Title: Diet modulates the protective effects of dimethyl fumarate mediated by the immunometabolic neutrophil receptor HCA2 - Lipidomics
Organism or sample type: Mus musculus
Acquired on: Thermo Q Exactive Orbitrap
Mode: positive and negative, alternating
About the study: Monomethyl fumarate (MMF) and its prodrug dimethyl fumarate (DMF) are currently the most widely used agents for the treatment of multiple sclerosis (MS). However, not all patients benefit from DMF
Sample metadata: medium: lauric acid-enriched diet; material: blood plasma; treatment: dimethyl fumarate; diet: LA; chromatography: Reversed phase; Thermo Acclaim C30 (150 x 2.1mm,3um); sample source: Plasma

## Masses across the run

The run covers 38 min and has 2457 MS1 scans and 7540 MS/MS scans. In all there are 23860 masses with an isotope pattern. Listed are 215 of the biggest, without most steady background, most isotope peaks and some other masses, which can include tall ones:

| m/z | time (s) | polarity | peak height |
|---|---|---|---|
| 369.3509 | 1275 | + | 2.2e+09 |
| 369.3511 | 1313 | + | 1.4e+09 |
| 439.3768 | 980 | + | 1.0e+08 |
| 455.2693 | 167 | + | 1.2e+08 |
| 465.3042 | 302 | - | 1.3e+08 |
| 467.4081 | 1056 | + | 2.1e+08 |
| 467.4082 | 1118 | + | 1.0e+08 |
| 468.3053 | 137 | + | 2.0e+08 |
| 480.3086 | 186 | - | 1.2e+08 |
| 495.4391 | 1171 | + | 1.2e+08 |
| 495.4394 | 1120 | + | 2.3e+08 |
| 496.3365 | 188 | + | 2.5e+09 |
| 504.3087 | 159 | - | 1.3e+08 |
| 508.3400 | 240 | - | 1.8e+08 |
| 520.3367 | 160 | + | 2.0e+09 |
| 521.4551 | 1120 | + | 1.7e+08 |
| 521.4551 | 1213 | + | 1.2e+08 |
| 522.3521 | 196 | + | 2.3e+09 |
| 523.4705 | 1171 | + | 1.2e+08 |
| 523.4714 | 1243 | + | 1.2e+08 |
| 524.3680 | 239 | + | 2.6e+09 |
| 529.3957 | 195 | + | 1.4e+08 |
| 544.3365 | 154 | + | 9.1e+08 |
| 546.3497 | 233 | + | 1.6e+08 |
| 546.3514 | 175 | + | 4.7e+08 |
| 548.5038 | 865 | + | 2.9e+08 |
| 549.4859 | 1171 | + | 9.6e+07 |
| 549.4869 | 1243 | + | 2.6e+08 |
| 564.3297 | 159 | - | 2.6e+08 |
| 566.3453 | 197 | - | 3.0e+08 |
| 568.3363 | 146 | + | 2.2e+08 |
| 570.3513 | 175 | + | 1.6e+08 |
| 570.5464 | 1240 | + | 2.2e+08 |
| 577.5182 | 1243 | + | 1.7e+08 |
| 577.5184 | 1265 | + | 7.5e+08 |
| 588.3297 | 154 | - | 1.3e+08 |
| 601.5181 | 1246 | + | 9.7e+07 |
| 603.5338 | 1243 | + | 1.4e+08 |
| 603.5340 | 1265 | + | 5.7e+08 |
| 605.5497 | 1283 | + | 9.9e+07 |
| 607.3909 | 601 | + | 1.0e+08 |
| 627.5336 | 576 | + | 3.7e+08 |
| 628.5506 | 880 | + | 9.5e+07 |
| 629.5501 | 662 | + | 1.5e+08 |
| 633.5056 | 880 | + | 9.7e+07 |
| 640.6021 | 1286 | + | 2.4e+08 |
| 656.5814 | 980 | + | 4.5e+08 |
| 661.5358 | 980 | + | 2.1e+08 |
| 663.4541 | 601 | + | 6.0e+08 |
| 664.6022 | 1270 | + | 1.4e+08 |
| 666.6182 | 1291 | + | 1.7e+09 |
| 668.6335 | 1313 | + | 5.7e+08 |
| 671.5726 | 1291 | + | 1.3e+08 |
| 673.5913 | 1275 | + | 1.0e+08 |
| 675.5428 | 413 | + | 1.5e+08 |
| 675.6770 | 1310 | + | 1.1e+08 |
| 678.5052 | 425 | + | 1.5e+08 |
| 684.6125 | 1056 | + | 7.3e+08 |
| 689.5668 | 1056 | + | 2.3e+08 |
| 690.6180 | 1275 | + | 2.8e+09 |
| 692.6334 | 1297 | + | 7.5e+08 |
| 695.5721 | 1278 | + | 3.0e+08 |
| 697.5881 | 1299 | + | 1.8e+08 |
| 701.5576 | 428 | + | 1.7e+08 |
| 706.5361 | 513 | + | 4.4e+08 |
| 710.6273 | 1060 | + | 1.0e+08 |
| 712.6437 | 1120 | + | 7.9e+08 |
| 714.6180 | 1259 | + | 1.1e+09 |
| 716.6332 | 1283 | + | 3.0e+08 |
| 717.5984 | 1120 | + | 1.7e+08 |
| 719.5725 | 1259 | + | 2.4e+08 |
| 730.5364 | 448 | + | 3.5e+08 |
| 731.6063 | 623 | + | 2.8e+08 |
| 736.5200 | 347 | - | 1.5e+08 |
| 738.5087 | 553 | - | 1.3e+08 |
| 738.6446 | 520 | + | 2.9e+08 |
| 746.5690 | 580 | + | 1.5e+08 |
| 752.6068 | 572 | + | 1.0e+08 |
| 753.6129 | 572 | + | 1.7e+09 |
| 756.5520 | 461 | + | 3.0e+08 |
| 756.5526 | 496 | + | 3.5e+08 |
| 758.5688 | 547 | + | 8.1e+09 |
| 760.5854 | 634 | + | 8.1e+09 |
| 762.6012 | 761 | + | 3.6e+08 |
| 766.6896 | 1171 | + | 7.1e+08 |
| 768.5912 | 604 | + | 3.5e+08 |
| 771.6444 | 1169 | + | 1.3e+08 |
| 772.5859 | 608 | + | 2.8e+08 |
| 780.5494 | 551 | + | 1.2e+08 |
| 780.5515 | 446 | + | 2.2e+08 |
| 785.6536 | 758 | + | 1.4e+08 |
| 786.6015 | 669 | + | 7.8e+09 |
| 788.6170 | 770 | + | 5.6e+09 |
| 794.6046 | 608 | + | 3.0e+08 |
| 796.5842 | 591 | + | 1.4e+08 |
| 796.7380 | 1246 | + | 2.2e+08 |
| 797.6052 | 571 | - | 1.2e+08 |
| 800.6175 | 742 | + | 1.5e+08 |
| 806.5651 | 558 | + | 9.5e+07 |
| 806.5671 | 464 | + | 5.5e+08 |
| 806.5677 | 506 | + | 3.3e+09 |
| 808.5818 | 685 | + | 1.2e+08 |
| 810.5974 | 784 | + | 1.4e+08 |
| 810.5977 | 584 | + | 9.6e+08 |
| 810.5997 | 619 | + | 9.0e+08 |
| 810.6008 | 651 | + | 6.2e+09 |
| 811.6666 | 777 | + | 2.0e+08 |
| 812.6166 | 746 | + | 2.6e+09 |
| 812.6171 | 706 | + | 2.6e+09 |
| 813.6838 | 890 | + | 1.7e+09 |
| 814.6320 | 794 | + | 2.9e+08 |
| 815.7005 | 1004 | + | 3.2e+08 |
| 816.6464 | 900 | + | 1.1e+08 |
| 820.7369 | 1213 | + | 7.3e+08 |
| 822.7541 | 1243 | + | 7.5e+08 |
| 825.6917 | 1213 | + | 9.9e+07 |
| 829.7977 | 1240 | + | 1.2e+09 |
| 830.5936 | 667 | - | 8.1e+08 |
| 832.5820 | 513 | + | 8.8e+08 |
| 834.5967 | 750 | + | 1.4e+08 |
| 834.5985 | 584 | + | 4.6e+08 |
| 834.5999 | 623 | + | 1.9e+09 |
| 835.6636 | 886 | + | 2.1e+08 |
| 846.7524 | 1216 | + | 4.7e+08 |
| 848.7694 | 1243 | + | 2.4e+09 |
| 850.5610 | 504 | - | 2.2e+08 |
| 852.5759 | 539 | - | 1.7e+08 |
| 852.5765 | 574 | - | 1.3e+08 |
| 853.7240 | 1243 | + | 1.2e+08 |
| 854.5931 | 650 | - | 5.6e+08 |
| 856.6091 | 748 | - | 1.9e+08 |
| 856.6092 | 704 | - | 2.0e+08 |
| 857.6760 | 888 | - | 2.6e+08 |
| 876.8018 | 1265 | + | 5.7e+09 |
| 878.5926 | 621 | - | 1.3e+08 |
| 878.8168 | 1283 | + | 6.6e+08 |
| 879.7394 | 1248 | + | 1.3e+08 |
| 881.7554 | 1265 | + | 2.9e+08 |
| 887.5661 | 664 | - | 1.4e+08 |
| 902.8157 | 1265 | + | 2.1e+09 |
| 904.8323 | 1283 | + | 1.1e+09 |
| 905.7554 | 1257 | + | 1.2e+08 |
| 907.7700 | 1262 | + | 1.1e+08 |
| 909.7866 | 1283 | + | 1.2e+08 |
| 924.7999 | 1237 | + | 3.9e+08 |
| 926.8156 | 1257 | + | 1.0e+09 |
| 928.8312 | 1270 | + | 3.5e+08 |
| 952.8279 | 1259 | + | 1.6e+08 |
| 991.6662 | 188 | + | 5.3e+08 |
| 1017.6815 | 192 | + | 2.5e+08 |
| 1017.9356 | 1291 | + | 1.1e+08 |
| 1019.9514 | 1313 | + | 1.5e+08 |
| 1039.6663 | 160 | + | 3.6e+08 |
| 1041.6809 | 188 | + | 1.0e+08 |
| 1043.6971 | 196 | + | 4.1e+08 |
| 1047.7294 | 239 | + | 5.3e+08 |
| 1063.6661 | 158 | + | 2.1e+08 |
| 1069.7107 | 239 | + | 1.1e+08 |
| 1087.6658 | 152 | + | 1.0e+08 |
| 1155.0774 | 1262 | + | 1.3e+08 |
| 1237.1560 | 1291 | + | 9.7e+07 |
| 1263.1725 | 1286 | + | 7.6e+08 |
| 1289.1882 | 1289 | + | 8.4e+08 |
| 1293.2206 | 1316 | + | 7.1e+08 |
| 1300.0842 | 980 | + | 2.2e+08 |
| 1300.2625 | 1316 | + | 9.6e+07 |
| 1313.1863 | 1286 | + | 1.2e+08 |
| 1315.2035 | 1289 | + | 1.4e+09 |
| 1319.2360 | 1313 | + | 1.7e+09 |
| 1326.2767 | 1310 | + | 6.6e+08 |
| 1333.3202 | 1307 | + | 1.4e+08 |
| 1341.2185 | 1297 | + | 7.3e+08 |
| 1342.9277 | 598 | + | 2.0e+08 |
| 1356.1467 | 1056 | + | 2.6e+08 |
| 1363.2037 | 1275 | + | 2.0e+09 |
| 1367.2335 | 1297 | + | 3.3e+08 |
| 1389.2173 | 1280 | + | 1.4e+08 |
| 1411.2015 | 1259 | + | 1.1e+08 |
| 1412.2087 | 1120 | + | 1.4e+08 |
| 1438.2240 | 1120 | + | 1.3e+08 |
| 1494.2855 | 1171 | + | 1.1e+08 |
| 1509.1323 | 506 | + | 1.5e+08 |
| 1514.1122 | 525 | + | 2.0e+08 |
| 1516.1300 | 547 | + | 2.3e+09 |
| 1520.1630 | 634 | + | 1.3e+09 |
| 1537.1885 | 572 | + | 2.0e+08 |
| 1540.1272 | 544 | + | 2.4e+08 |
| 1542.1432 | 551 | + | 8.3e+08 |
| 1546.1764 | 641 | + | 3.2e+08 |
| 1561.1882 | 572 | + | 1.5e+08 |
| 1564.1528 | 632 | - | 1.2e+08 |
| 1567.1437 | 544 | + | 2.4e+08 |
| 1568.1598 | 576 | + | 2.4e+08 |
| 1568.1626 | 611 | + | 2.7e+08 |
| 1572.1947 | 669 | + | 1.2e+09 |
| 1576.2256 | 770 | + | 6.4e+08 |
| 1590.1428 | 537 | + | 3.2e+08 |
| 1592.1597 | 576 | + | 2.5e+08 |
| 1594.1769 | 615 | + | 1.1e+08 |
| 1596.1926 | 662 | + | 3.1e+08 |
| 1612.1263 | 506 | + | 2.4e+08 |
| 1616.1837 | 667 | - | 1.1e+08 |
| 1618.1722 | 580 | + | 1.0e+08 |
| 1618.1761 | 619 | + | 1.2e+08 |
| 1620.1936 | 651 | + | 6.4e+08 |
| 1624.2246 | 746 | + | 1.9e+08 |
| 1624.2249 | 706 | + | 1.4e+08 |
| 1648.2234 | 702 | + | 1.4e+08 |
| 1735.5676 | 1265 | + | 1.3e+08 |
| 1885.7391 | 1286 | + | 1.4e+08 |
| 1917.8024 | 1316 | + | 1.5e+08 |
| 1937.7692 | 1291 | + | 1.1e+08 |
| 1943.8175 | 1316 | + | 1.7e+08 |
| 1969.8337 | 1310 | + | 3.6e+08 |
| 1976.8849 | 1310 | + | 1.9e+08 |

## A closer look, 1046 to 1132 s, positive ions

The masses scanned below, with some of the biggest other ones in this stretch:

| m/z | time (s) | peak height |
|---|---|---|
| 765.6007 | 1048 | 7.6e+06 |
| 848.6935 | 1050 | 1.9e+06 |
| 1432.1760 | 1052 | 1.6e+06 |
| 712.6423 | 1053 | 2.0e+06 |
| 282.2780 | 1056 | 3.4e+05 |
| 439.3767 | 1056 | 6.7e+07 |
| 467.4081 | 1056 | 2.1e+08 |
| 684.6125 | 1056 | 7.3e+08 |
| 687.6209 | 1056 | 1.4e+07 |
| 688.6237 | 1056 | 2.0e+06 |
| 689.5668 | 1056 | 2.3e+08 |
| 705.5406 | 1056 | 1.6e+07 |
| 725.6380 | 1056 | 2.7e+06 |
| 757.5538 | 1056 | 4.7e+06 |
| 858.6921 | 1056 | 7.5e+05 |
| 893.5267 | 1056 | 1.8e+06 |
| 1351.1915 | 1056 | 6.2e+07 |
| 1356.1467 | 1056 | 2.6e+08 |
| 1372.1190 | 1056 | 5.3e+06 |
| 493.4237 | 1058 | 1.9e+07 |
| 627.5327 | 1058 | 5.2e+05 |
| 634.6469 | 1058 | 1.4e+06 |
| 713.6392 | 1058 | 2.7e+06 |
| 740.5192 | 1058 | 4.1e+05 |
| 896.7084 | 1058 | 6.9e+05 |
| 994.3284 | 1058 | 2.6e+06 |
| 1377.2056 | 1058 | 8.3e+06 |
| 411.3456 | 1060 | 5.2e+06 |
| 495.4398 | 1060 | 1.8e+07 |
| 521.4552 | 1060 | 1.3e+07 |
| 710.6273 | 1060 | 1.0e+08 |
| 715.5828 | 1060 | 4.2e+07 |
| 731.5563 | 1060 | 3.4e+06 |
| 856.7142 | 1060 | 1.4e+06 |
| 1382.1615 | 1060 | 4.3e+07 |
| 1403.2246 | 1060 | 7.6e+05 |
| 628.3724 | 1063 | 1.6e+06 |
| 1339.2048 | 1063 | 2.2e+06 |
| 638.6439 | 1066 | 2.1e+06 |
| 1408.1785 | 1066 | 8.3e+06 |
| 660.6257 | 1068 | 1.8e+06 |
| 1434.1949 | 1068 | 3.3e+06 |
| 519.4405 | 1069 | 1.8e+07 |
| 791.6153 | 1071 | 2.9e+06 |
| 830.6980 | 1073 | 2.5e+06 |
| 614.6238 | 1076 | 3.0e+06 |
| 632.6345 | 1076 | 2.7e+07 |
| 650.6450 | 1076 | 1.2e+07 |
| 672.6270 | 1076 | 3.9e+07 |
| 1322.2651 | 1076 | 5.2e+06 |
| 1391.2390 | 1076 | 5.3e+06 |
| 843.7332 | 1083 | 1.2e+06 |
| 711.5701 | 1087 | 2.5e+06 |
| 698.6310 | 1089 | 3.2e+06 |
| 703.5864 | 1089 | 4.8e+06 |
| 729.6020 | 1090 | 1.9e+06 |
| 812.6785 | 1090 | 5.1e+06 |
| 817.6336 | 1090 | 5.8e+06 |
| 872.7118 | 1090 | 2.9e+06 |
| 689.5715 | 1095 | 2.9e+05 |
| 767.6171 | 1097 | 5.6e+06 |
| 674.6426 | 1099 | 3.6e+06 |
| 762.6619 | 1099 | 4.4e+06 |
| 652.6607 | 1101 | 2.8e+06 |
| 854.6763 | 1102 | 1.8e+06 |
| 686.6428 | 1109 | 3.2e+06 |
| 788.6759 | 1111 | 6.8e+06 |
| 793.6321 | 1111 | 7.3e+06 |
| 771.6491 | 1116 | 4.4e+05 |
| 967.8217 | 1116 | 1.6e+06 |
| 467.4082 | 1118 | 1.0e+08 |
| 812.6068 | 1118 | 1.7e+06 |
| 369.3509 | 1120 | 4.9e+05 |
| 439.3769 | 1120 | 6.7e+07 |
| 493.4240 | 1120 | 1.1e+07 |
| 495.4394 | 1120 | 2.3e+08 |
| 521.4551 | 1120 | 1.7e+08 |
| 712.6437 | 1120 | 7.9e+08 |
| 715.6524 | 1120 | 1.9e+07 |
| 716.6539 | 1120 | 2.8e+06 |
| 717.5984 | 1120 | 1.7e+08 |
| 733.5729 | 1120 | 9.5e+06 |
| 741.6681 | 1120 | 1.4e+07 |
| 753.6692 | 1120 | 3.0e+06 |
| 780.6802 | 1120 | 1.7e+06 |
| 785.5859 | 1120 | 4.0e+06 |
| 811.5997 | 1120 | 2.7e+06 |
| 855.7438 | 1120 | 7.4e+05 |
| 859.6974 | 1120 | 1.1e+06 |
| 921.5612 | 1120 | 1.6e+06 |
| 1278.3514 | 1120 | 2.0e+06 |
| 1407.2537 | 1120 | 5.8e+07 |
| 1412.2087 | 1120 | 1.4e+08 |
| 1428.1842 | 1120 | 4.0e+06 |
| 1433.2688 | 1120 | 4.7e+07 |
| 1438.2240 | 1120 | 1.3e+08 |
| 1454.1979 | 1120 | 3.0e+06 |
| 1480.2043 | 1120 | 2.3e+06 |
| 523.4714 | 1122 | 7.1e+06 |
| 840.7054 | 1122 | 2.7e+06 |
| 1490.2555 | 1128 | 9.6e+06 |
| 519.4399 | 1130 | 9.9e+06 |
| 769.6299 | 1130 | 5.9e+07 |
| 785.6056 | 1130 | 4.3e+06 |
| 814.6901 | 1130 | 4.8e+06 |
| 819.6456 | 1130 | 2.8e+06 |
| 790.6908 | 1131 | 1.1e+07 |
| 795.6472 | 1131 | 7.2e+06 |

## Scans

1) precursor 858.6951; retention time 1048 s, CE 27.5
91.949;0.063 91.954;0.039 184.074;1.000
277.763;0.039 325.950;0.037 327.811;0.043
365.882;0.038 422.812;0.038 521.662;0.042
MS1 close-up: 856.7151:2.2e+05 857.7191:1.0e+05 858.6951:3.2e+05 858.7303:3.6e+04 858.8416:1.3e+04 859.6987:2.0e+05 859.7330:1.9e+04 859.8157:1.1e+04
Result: Level 3: PC 41:1 | C49H96NO8P | [M+H]+.
Annotated peaks:
  184.074 C5H15NO4P+

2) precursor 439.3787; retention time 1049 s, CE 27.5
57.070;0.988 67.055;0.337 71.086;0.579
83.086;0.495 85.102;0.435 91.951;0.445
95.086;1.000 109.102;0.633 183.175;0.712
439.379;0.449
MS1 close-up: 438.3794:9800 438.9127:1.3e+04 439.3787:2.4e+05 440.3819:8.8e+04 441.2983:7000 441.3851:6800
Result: Ion C27H51O4+, likely [M+H-H2O]+ of C27H52O5; structure open.
Annotated peaks:
  439.379 precursor
  183.175 C12H23O+
  109.102 C8H13+
  95.086 C7H11+
  85.102 C6H13+
  83.086 C6H11+
  71.086 C5H11+
  67.055 C5H7+
  57.070 C4H9+

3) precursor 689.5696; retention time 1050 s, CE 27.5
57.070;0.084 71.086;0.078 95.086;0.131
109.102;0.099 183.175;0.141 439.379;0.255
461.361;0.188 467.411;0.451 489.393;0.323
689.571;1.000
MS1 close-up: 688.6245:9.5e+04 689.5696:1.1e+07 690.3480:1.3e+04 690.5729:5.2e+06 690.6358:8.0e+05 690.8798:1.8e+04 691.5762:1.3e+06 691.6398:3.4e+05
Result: Ion formula probably C41H78NaO6+.
Annotated peaks:
  689.571 precursor
  489.393 C29H54NaO4+
  461.361 C27H50NaO4+
  183.175 C12H23O+
  109.102 C8H13+
  95.086 C7H11+
  71.086 C5H11+
  57.070 C4H9+

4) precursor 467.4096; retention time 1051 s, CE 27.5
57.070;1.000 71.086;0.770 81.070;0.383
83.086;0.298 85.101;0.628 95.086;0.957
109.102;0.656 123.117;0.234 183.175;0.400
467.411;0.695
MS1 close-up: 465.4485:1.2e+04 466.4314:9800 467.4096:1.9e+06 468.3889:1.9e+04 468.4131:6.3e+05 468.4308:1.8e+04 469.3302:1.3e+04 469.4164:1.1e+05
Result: Ion formula probably C29H55O4+.
Annotated peaks:
  467.411 precursor
  183.175 C12H23O+
  123.117 C9H15+
  109.102 C8H13+
  95.086 C7H11+
  85.101 C6H13+
  83.086 C6H11+
  81.070 C6H9+
  71.086 C5H11+
  57.070 C4H9+

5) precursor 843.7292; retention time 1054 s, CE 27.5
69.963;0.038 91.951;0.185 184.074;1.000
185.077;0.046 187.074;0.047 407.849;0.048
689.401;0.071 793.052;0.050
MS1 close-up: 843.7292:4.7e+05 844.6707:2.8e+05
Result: sphingomyelin; SM 44:1;O2; C49H99N2O6P; [M+H]+. Only the total of carbons and double bonds is known.
Annotated peaks:
  187.074 C5H16O5P+
  184.074 C5H15NO4P+

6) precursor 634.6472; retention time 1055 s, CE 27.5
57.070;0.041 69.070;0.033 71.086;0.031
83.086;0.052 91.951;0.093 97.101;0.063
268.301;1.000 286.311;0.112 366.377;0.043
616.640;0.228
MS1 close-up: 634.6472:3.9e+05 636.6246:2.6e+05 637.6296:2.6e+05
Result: Ion formula C42H84NO2+; adduct and structure open.
Annotated peaks:
  616.640 C42H82NO+
  366.377 C24H48NO+
  286.311 C18H40NO+
  268.301 C18H38N+
  97.101 C7H13+
  83.086 C6H11+
  57.070 C4H9+

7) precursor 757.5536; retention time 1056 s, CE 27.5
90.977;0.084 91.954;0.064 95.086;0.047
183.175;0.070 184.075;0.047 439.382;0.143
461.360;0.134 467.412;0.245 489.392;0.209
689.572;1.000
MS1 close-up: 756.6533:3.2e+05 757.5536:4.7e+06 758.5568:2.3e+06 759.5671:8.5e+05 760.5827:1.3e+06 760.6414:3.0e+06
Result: Candidate ion formulas, none certain: C44H78NaO8+ 0.09. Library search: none.

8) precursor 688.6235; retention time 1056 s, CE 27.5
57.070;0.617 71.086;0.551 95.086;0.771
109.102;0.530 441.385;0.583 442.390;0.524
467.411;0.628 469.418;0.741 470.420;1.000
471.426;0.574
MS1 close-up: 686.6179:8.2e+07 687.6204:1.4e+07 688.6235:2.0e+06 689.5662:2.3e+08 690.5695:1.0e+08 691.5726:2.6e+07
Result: Candidate ion formulas, none certain: C44H82NO4+ 0.62. Assuming C44H82NO4+: assigned ions: 470.420 C28H56NO4+, 467.411 C29H55O4+, 442.390 C26H52NO4+, 109.102 C8H13+, 95.086 C7H11+, 71.086 C5H11+, 57.070 C4H9+. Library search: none.

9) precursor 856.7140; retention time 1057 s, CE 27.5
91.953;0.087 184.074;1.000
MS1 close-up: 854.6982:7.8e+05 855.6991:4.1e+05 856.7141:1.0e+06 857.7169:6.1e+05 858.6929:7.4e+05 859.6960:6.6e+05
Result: [M+H]+ of PC O-42:2, C50H98NO7P (rule-based lipid annotation). Only the total of carbons and double bonds is known.
Annotated peaks:
  184.074 C5H15NO4P+

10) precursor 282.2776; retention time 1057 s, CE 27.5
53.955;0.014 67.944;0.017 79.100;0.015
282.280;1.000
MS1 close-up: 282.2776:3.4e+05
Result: Ion formula probably C18H36NO+.

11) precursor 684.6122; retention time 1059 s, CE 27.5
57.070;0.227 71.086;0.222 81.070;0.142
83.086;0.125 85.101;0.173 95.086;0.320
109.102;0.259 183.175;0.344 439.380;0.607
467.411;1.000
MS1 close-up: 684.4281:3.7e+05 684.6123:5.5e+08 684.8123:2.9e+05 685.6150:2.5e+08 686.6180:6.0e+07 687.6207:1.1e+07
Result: Elutes with scan 3, and the two masses fit one molecule, C41H78O6, as [M+Na]+ there and [M+NH4]+ here. triacylglycerol; TG 38:0; C41H78O6; [M+NH4]+.
Annotated peaks:
  467.411 C29H55O4+
  439.380 C27H51O4+
  183.175 C12H23O+
  109.102 C8H13+
  95.086 C7H11+
  85.101 C6H13+
  83.086 C6H11+
  81.070 C6H9+
  71.086 C5H11+
  57.070 C4H9+

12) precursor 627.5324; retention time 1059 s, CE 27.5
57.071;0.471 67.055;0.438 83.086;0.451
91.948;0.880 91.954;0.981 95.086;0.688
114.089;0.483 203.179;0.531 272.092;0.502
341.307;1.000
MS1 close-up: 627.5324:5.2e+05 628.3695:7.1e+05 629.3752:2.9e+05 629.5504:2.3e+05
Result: Ion formula probably C41H71O4+.
Annotated peaks:
  341.307 C21H41O3+
  203.179 C15H23+
  95.086 C7H11+
  83.086 C6H11+
  67.055 C5H7+
  57.071 C4H9+

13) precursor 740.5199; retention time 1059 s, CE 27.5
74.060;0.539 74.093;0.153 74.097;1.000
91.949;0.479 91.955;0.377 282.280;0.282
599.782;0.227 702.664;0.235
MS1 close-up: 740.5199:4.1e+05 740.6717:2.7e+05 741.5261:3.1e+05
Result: Low-mass fragments fit 74.097 C4H12N+, 74.060 C3H8NO+. No formula scored well. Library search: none.

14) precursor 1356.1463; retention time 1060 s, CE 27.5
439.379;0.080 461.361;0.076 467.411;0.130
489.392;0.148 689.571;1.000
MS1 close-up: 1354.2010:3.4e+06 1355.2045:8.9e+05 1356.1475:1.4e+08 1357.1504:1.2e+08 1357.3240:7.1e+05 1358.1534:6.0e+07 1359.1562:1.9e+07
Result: Elutes with scan 11, and together they fit one molecule, C41H78O6, as [M+NH4]+ there and [2M+Na]+ here. The ion is then C82H156NaO12+.

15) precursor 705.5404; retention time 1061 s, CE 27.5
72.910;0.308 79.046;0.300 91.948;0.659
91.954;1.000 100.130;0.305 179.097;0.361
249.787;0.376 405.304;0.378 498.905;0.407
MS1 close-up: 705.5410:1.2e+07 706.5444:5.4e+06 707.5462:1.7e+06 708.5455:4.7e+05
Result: Elutes with scan 11, and together they fit one molecule, C41H78O6, as [M+NH4]+ there and [M+K]+ here. The ion is then C41H78KO6+.

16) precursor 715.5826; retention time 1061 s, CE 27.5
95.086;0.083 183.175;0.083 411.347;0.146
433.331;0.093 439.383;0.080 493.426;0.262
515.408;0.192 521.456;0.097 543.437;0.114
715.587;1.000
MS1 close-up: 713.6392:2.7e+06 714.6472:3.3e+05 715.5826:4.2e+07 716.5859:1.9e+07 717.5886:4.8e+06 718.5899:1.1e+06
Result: Ion C43H80NaO6+, likely [M+Na]+ of C43H80O6; structure open.
Annotated peaks:
  715.587 precursor
  543.437 C33H60NaO4+
  515.408 C31H56NaO4+
  439.383 C27H51O4+
  183.175 C12H23O+
  95.086 C7H11+

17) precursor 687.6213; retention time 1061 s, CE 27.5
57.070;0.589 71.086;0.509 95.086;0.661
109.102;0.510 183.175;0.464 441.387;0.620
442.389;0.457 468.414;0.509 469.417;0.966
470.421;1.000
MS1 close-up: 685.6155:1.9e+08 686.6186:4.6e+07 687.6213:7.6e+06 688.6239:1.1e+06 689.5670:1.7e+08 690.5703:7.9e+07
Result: Low-mass fragments fit 109.102 C8H13+, 95.086 C7H11+, 71.086 C5H11+, 57.070 C4H9+. No formula scored well. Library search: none.

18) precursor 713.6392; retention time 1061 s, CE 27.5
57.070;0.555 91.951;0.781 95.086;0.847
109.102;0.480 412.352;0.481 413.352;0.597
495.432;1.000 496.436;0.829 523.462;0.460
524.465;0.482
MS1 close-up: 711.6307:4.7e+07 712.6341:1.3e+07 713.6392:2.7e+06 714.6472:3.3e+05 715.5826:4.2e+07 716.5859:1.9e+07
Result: Low-mass fragments fit 109.102 C8H13+, 95.086 C7H11+, 57.070 C4H9+. Candidate ion formulas, none certain: C42H85N2O6+ 0.10. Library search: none.

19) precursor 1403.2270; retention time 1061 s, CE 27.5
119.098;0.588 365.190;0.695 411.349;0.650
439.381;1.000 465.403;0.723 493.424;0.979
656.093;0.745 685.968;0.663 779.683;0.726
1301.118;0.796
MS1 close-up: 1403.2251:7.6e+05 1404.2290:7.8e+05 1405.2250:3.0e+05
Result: Comes out with scan 16, and together they fit one molecule, C43H80O6, as [M+Na]+ there and [2M+NH4]+ here. That would make the ion C86H164NO12+.
Annotated peaks:
  1301.118 C80H150NO11+
  493.424 C31H57O4+
  439.381 C27H51O4+
  411.349 C25H47O4+
  365.190 C27H25O+

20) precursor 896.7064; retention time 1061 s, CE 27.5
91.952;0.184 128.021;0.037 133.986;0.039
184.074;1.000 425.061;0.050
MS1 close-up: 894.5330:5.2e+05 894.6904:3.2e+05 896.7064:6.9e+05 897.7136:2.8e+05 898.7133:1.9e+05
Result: Lipid: PC 44:3 (C52H98NO8P, [M+H]+).
Annotated peaks:
  184.074 C5H15NO4P+

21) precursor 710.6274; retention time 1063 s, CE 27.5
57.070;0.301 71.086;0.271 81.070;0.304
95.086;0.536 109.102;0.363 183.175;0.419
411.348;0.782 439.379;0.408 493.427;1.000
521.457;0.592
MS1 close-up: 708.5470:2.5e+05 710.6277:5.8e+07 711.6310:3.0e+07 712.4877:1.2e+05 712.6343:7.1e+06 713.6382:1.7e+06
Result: Elutes with scan 16, and the two masses fit one molecule, C43H80O6, as [M+Na]+ there and [M+NH4]+ here. triacylglycerol; TG 40:1; C43H80O6; [M+NH4]+.
Annotated peaks:
  521.457 C33H61O4+
  493.427 C31H57O4+
  439.379 C27H51O4+
  411.348 C25H47O4+
  183.175 C12H23O+
  109.102 C8H13+
  95.086 C7H11+
  81.070 C6H9+
  71.086 C5H11+
  57.070 C4H9+

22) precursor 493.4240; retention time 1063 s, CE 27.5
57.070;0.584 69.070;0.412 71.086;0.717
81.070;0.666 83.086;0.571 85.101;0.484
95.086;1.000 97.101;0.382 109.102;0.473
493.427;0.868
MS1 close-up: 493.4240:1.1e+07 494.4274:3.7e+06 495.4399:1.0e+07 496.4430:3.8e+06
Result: Ion formula C31H57O4+; adduct and structure open. Class: Glycerolipids.
Annotated peaks:
  493.427 precursor
  109.102 C8H13+
  97.101 C7H13+
  95.086 C7H11+
  85.101 C6H13+
  83.086 C6H11+
  81.070 C6H9+
  71.086 C5H11+
  69.070 C5H9+
  57.070 C4H9+

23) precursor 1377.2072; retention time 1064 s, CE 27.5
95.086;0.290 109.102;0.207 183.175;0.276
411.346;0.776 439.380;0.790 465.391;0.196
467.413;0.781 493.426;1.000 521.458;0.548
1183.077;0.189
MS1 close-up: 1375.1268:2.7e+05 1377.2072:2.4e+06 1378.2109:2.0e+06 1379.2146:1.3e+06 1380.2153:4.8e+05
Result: Low-mass fragments fit 109.102 C8H13+, 95.086 C7H11+. No formula scored well. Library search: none.

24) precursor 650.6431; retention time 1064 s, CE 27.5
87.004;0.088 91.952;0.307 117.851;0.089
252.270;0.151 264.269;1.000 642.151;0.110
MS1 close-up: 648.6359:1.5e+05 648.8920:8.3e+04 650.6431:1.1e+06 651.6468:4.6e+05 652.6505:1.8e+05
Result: Ion C42H84NO3+, likely [M+H]+ of C42H83NO3; structure open.
Annotated peaks:
  264.269 C18H34N+
  252.270 C17H34N+

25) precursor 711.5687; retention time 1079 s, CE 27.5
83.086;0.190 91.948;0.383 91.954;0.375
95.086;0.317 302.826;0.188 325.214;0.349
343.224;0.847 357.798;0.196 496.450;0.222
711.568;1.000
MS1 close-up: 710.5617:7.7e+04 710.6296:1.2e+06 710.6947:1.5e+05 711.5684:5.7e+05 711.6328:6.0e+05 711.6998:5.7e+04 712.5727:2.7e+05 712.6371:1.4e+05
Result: Low-mass fragments fit 95.086 C7H11+, 83.086 C6H11+. No formula scored well. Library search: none. The spectrum may be mixed.

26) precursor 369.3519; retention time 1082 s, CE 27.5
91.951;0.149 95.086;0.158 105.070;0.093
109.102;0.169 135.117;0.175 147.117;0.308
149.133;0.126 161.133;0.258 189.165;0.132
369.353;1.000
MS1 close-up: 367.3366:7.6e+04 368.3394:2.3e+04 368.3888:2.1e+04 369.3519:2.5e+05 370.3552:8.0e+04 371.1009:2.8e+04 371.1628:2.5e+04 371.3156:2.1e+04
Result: Ion formula probably C27H45+.
Annotated peaks:
  369.353 precursor
  189.165 C14H21+
  161.133 C12H17+
  149.133 C11H17+
  147.117 C11H15+
  135.117 C10H15+
  109.102 C8H13+
  105.070 C8H9+
  95.086 C7H11+

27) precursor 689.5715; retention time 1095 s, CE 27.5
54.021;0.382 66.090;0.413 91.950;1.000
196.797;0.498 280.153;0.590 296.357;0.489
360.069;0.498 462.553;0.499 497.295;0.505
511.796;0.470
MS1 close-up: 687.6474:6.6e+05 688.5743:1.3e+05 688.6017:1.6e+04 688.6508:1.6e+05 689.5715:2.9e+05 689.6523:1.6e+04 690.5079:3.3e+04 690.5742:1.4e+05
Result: Ion formula C41H78NaO6+; adduct and structure open. A better scan would help confirm this. Much of the strong signal is not assigned to this ion.

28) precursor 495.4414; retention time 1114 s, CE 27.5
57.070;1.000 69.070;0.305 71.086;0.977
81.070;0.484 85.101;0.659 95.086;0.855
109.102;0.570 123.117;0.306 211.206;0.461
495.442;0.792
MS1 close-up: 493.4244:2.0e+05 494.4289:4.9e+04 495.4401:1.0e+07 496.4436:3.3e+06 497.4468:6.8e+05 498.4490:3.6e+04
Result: Ion formula probably C31H59O4+.
Annotated peaks:
  495.442 precursor
  211.206 C14H27O+
  123.117 C9H15+
  109.102 C8H13+
  95.086 C7H11+
  85.101 C6H13+
  81.070 C6H9+
  71.086 C5H11+
  69.070 C5H9+
  57.070 C4H9+

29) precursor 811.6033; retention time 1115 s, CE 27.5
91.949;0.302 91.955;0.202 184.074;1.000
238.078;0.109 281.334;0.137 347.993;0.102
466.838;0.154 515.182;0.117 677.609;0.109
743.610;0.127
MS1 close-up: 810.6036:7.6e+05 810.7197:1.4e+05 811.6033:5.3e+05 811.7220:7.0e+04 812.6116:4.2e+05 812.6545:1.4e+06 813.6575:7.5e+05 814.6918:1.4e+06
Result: Ion formula C46H85NO8P+; adduct and structure open. The selected precursor is its M+1 isotope peak.

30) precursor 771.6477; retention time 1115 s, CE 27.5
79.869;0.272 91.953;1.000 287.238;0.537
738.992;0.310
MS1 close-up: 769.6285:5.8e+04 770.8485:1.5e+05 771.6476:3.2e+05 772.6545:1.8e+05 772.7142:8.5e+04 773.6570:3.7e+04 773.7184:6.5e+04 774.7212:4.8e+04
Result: Ion formula C49H87O6+; adduct and structure open. A better scan would help confirm this. Much of the strong signal is not assigned to this ion.

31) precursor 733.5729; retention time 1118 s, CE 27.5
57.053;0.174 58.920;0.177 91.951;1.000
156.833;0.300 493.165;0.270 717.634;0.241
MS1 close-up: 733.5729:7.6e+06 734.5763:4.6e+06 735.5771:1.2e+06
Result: Ion formula probably C43H82KO6+. This ion alone may not settle the call. Much of the strong signal is not assigned to this ion.

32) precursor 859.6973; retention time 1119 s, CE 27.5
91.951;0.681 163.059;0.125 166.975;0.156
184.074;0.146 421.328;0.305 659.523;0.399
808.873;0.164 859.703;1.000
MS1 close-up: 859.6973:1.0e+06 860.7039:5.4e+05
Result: Ion formula probably C51H96NaO8+. This ion alone may not settle the call.

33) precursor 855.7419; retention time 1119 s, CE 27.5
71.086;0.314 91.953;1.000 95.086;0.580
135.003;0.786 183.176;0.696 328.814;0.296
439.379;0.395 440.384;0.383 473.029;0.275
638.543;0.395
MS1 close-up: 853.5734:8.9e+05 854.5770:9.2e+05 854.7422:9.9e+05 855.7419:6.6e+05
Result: Ion formula probably C55H99O6+. A better scan would help confirm this. Much of the strong signal is not assigned to this ion.

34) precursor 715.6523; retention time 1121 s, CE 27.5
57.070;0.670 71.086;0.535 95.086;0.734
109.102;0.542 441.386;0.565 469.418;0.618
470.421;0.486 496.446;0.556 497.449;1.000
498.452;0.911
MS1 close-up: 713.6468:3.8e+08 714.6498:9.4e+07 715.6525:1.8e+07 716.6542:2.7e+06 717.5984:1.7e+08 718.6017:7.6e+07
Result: Low-mass fragments fit 109.102 C8H13+, 95.086 C7H11+, 71.086 C5H11+, 57.070 C4H9+. Candidate ion formulas, none certain: C42H87N2O6+ 0.31. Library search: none.

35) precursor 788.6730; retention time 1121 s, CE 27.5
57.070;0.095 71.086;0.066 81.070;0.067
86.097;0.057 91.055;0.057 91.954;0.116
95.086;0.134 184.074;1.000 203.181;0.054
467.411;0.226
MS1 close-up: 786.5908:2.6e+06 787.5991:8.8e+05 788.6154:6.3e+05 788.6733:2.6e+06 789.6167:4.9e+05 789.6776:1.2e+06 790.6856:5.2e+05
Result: Low-mass fragments fit 95.086 C7H11+, 91.055 C7H7+, 86.097 C5H12N+, 81.070 C6H9+, 71.086 C5H11+, 57.070 C4H9+. No formula scored well. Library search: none.

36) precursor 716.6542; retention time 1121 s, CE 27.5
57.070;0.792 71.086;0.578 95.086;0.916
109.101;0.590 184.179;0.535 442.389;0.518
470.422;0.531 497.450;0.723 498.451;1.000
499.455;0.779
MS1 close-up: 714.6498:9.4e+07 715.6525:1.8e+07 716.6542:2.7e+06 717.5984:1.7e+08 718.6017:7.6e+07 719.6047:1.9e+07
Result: Candidate ion formulas, none certain: C46H86NO4+ 0.63. Assuming C46H86NO4+: assigned ions: 499.455 C34H59O2+, 498.451 C30H60NO4+, 470.422 C28H56NO4+, 442.389 C26H52NO4+, 109.101 C8H13+, 95.086 C7H11+, 71.086 C5H11+, 57.070 C4H9+. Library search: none.

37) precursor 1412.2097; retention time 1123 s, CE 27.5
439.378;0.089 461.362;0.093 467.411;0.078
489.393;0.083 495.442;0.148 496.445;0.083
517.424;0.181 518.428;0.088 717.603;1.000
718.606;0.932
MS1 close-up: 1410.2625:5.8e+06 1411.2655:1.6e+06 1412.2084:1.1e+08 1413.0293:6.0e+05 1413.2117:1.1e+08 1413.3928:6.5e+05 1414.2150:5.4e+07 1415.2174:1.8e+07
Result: Comes out with scan 31, and the two masses fit one molecule, C43H82O6, as [M+K]+ there and [2M+Na]+ here. So this ion is probably C86H164NaO12+.

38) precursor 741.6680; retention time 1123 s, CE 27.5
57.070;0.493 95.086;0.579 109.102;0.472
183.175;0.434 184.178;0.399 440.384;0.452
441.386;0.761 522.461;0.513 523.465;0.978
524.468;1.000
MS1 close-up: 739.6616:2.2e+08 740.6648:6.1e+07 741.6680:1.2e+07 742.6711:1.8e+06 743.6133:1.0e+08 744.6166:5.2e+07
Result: Low-mass fragments fit 109.102 C8H13+, 95.086 C7H11+, 57.070 C4H9+. No formula scored well. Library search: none.

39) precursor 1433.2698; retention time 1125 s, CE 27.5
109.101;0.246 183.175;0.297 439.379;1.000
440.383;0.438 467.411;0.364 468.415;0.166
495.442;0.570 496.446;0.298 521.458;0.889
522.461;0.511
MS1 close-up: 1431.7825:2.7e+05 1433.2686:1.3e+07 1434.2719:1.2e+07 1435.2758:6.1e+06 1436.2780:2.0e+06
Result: Low-mass fragments fit 109.101 C8H13+. No formula scored well. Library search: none.

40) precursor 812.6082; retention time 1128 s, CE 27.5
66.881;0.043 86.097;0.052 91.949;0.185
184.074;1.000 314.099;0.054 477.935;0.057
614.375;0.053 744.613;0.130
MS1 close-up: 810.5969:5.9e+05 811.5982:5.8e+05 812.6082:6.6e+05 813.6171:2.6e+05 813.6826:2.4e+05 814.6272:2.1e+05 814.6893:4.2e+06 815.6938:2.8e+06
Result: Probably PC 38:4, C46H84NO8P, as [M+H]+. The selected precursor is its M+2 isotope peak.

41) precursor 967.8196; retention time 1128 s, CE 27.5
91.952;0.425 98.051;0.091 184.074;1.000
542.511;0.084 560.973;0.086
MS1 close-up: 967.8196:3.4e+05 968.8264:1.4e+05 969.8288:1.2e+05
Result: Ion formula probably C57H112N2O7P+.
Annotated peaks:
  184.074 C5H15NO4P+

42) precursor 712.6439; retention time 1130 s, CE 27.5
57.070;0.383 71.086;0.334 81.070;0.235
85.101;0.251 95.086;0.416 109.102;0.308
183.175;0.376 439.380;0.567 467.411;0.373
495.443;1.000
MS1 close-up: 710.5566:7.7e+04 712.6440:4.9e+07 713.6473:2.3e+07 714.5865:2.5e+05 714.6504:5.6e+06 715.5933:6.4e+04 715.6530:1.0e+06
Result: Elutes with scan 31, and together they fit one molecule, C43H82O6, as [M+K]+ there and [M+NH4]+ here. Level 3: TG 40:0 | C43H82O6 | [M+NH4]+.
Annotated peaks:
  495.443 C31H59O4+
  467.411 C29H55O4+
  439.380 C27H51O4+
  183.175 C12H23O+
  109.102 C8H13+
  95.086 C7H11+
  85.101 C6H13+
  81.070 C6H9+
  71.086 C5H11+
  57.070 C4H9+

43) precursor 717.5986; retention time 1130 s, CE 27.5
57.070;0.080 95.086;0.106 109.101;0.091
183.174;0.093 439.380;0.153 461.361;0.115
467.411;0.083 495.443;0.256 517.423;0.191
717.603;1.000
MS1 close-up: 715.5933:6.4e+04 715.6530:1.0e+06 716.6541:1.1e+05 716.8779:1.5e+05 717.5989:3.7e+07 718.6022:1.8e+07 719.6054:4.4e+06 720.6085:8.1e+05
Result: Comes out with scan 42, and the two masses fit one molecule, C43H82O6, as [M+NH4]+ there and [M+Na]+ here. So this ion is probably C43H82NaO6+.
Annotated peaks:
  717.603 precursor
  517.423 C31H58NaO4+
  461.361 C27H50NaO4+
  183.174 C12H23O+
  109.101 C8H13+
  95.086 C7H11+
  57.070 C4H9+

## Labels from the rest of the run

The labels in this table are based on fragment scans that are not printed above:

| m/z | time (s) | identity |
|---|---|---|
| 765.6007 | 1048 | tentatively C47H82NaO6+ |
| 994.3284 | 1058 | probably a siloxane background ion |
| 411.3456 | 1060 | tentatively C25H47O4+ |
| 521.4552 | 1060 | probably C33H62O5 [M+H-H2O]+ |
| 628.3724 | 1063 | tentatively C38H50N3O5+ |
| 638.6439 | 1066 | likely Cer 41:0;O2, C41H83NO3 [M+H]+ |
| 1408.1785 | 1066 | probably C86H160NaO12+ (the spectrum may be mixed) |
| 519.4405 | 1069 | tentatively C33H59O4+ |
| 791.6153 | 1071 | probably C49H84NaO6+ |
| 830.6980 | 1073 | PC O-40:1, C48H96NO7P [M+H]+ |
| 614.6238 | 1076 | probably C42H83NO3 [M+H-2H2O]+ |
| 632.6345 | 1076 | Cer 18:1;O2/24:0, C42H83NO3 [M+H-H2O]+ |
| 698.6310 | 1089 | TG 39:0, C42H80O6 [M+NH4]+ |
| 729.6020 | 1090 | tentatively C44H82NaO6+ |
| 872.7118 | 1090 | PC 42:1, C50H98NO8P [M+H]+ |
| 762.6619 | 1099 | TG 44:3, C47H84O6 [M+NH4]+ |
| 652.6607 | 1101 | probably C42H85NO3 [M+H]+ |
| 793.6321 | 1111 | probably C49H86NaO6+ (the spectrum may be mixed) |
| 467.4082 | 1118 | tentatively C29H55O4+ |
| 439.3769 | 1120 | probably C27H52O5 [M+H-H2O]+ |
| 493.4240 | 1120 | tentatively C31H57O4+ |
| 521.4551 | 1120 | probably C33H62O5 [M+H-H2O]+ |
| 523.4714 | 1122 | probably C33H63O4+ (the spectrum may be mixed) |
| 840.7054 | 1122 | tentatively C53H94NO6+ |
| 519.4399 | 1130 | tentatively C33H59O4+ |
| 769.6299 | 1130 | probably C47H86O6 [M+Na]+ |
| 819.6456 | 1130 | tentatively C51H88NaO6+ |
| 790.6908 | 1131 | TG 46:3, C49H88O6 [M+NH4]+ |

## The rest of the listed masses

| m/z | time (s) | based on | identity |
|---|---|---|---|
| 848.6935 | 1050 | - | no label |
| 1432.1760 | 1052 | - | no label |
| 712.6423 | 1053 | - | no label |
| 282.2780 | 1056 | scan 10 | tentatively C18H36NO+ |
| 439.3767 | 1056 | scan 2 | probably C27H52O5 [M+H-H2O]+ |
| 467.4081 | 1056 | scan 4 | tentatively C29H55O4+ |
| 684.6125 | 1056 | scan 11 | TG 38:0, C41H78O6 [M+NH4]+ |
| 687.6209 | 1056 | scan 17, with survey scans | probably an isotope peak of 684.6125 |
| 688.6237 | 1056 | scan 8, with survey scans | probably an isotope peak of 684.6125 |
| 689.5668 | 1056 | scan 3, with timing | probably [M+Na]+ of the molecule that gives 684.6125 (TG 38:0) |
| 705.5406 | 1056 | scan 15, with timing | probably [M+K]+ of the molecule that gives 684.6125 (TG 38:0) |
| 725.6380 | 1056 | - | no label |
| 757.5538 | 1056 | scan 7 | no label |
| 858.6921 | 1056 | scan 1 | PC 41:1, C49H96NO8P [M+H]+ |
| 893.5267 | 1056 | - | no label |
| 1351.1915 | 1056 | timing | probably [2M+NH4]+ of the molecule that gives 684.6125 (TG 38:0) |
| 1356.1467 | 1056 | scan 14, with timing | probably [2M+Na]+ of the molecule that gives 684.6125 (TG 38:0) |
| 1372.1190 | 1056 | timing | probably [2M+K]+ of the molecule that gives 684.6125 (TG 38:0) |
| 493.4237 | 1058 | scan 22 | C31H57O4+ |
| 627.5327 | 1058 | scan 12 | tentatively C41H71O4+ |
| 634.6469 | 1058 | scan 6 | C42H84NO2+ |
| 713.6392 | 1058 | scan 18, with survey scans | probably an isotope peak of 710.6273 |
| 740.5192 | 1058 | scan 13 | no label |
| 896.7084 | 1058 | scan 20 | PC 44:3, C52H98NO8P [M+H]+ |
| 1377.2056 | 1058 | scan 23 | no label |
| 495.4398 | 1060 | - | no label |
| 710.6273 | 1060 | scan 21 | TG 40:1, C43H80O6 [M+NH4]+ |
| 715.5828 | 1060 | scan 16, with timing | probably [M+Na]+ of the molecule that gives 710.6273 (TG 40:1) |
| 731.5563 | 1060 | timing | probably [M+K]+ of the molecule that gives 710.6273 (TG 40:1) |
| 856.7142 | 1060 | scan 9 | PC O-42:2, C50H98NO7P [M+H]+ |
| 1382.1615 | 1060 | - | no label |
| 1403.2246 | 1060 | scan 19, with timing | probably [2M+NH4]+ of the molecule that gives 710.6273 (TG 40:1) |
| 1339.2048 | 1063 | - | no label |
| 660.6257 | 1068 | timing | probably [M+Na]+ of the molecule that gives 638.6439 (likely Cer 41:0;O2) |
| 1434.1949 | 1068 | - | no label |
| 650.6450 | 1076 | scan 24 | probably C42H83NO3 [M+H]+ |
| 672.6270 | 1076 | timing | probably [M+Na]+ of the molecule that gives 650.6450 (C42H83NO3) |
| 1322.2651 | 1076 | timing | probably [2M+Na]+ of the molecule that gives 632.6345 (Cer 18:1;O2/24:0) |
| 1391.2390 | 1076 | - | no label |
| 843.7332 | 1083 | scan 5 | SM 44:1;O2, C49H99N2O6P [M+H]+ |
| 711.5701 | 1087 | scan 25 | no label |
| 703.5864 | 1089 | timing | probably [M+Na]+ of the molecule that gives 698.6310 (TG 39:0) |
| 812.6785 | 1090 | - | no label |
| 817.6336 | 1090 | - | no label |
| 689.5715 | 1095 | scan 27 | probably C41H78NaO6+ (the spectrum may be mixed) |
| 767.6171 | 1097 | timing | probably [M+Na]+ of the molecule that gives 762.6619 (TG 44:3) |
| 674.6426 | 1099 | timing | probably [M+Na]+ of the molecule that gives 652.6607 (C42H85NO3) |
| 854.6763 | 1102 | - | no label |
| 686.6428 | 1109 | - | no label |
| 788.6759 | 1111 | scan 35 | no label |
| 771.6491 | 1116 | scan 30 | probably C49H87O6+ (the spectrum may be mixed) |
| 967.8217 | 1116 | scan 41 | tentatively C57H112N2O7P+ |
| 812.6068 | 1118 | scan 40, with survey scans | probably an isotope peak of 811.5997 |
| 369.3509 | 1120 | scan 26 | tentatively C27H45+ |
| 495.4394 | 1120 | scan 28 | tentatively C31H59O4+ |
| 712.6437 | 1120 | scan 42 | TG 40:0, C43H82O6 [M+NH4]+ |
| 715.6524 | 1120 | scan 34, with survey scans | probably an isotope peak of 712.6437 |
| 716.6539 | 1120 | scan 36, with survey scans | probably an isotope peak of 712.6437 |
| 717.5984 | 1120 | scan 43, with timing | probably [M+Na]+ of the molecule that gives 712.6437 (TG 40:0) |
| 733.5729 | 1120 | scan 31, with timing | probably [M+K]+ of the molecule that gives 712.6437 (TG 40:0) |
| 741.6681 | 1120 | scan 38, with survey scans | probably an isotope peak of 738.6587 |
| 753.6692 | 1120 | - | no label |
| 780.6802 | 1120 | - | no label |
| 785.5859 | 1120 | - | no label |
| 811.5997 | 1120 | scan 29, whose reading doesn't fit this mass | no label |
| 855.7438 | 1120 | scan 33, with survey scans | probably an isotope peak of 854.7421, and not the ion that its scan alone suggests |
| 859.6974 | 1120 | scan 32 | tentatively C51H96NaO8+ |
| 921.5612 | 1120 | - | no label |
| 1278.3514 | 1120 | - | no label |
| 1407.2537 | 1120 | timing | probably [2M+NH4]+ of the molecule that gives 712.6437 (TG 40:0) |
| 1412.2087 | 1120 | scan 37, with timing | probably [2M+Na]+ of the molecule that gives 712.6437 (TG 40:0) |
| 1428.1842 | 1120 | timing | probably [2M+K]+ of the molecule that gives 712.6437 (TG 40:0) |
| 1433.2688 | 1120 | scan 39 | no label |
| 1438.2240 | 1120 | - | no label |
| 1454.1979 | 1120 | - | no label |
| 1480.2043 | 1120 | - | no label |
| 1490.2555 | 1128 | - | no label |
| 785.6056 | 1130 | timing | probably [M+K]+ of the molecule that gives 769.6299 (C47H86O6) |
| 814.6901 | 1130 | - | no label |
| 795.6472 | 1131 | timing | probably [M+Na]+ of the molecule that gives 790.6908 (TG 46:3) |

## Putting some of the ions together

- At 1056 s, 6 masses probably come from one molecule, TG 38:0 (C41H78O6): 684.6125 [M+NH4]+, 689.5668 [M+Na]+, 705.5406 [M+K]+, 1356.1467 [2M+Na]+, 1351.1915 [2M+NH4]+ and 1372.1190 [2M+K]+.
- At 1060 s, 4 masses probably come from one molecule, TG 40:1 (C43H80O6): 710.6273 [M+NH4]+, 715.5828 [M+Na]+, 731.5563 [M+K]+ and 1403.2246 [2M+NH4]+.
- At 1066 s, 2 masses probably come from one molecule, likely Cer 41:0;O2 (C41H83NO3): 638.6439 [M+H]+ and 660.6257 [M+Na]+.
- At 1076 s, 2 masses probably come from one molecule, Cer 18:1;O2/24:0 (C42H83NO3): 632.6345 [M+H-H2O]+ and 1322.2651 [2M+Na]+.
- At 1076 s, 2 masses probably come from one molecule, C42H83NO3: 650.6450 [M+H]+ and 672.6270 [M+Na]+.
- At 1089 s, 2 masses probably come from one molecule, TG 39:0 (C42H80O6): 698.6310 [M+NH4]+ and 703.5864 [M+Na]+.
- At 1099 s, 2 masses probably come from one molecule, TG 44:3 (C47H84O6): 762.6619 [M+NH4]+ and 767.6171 [M+Na]+.
- At 1101 s, 2 masses probably come from one molecule, C42H85NO3: 652.6607 [M+H]+ and 674.6426 [M+Na]+.
- At 1120 s, 6 masses probably come from one molecule, TG 40:0 (C43H82O6): 712.6437 [M+NH4]+, 717.5984 [M+Na]+, 733.5729 [M+K]+, 1412.2087 [2M+Na]+, 1407.2537 [2M+NH4]+ and 1428.1842 [2M+K]+.
- At 1130 s, 2 masses probably come from one molecule, C47H86O6: 769.6299 [M+Na]+ and 785.6056 [M+K]+.
- At 1131 s, 2 masses probably come from one molecule, TG 46:3 (C49H88O6): 790.6908 [M+NH4]+ and 795.6472 [M+Na]+.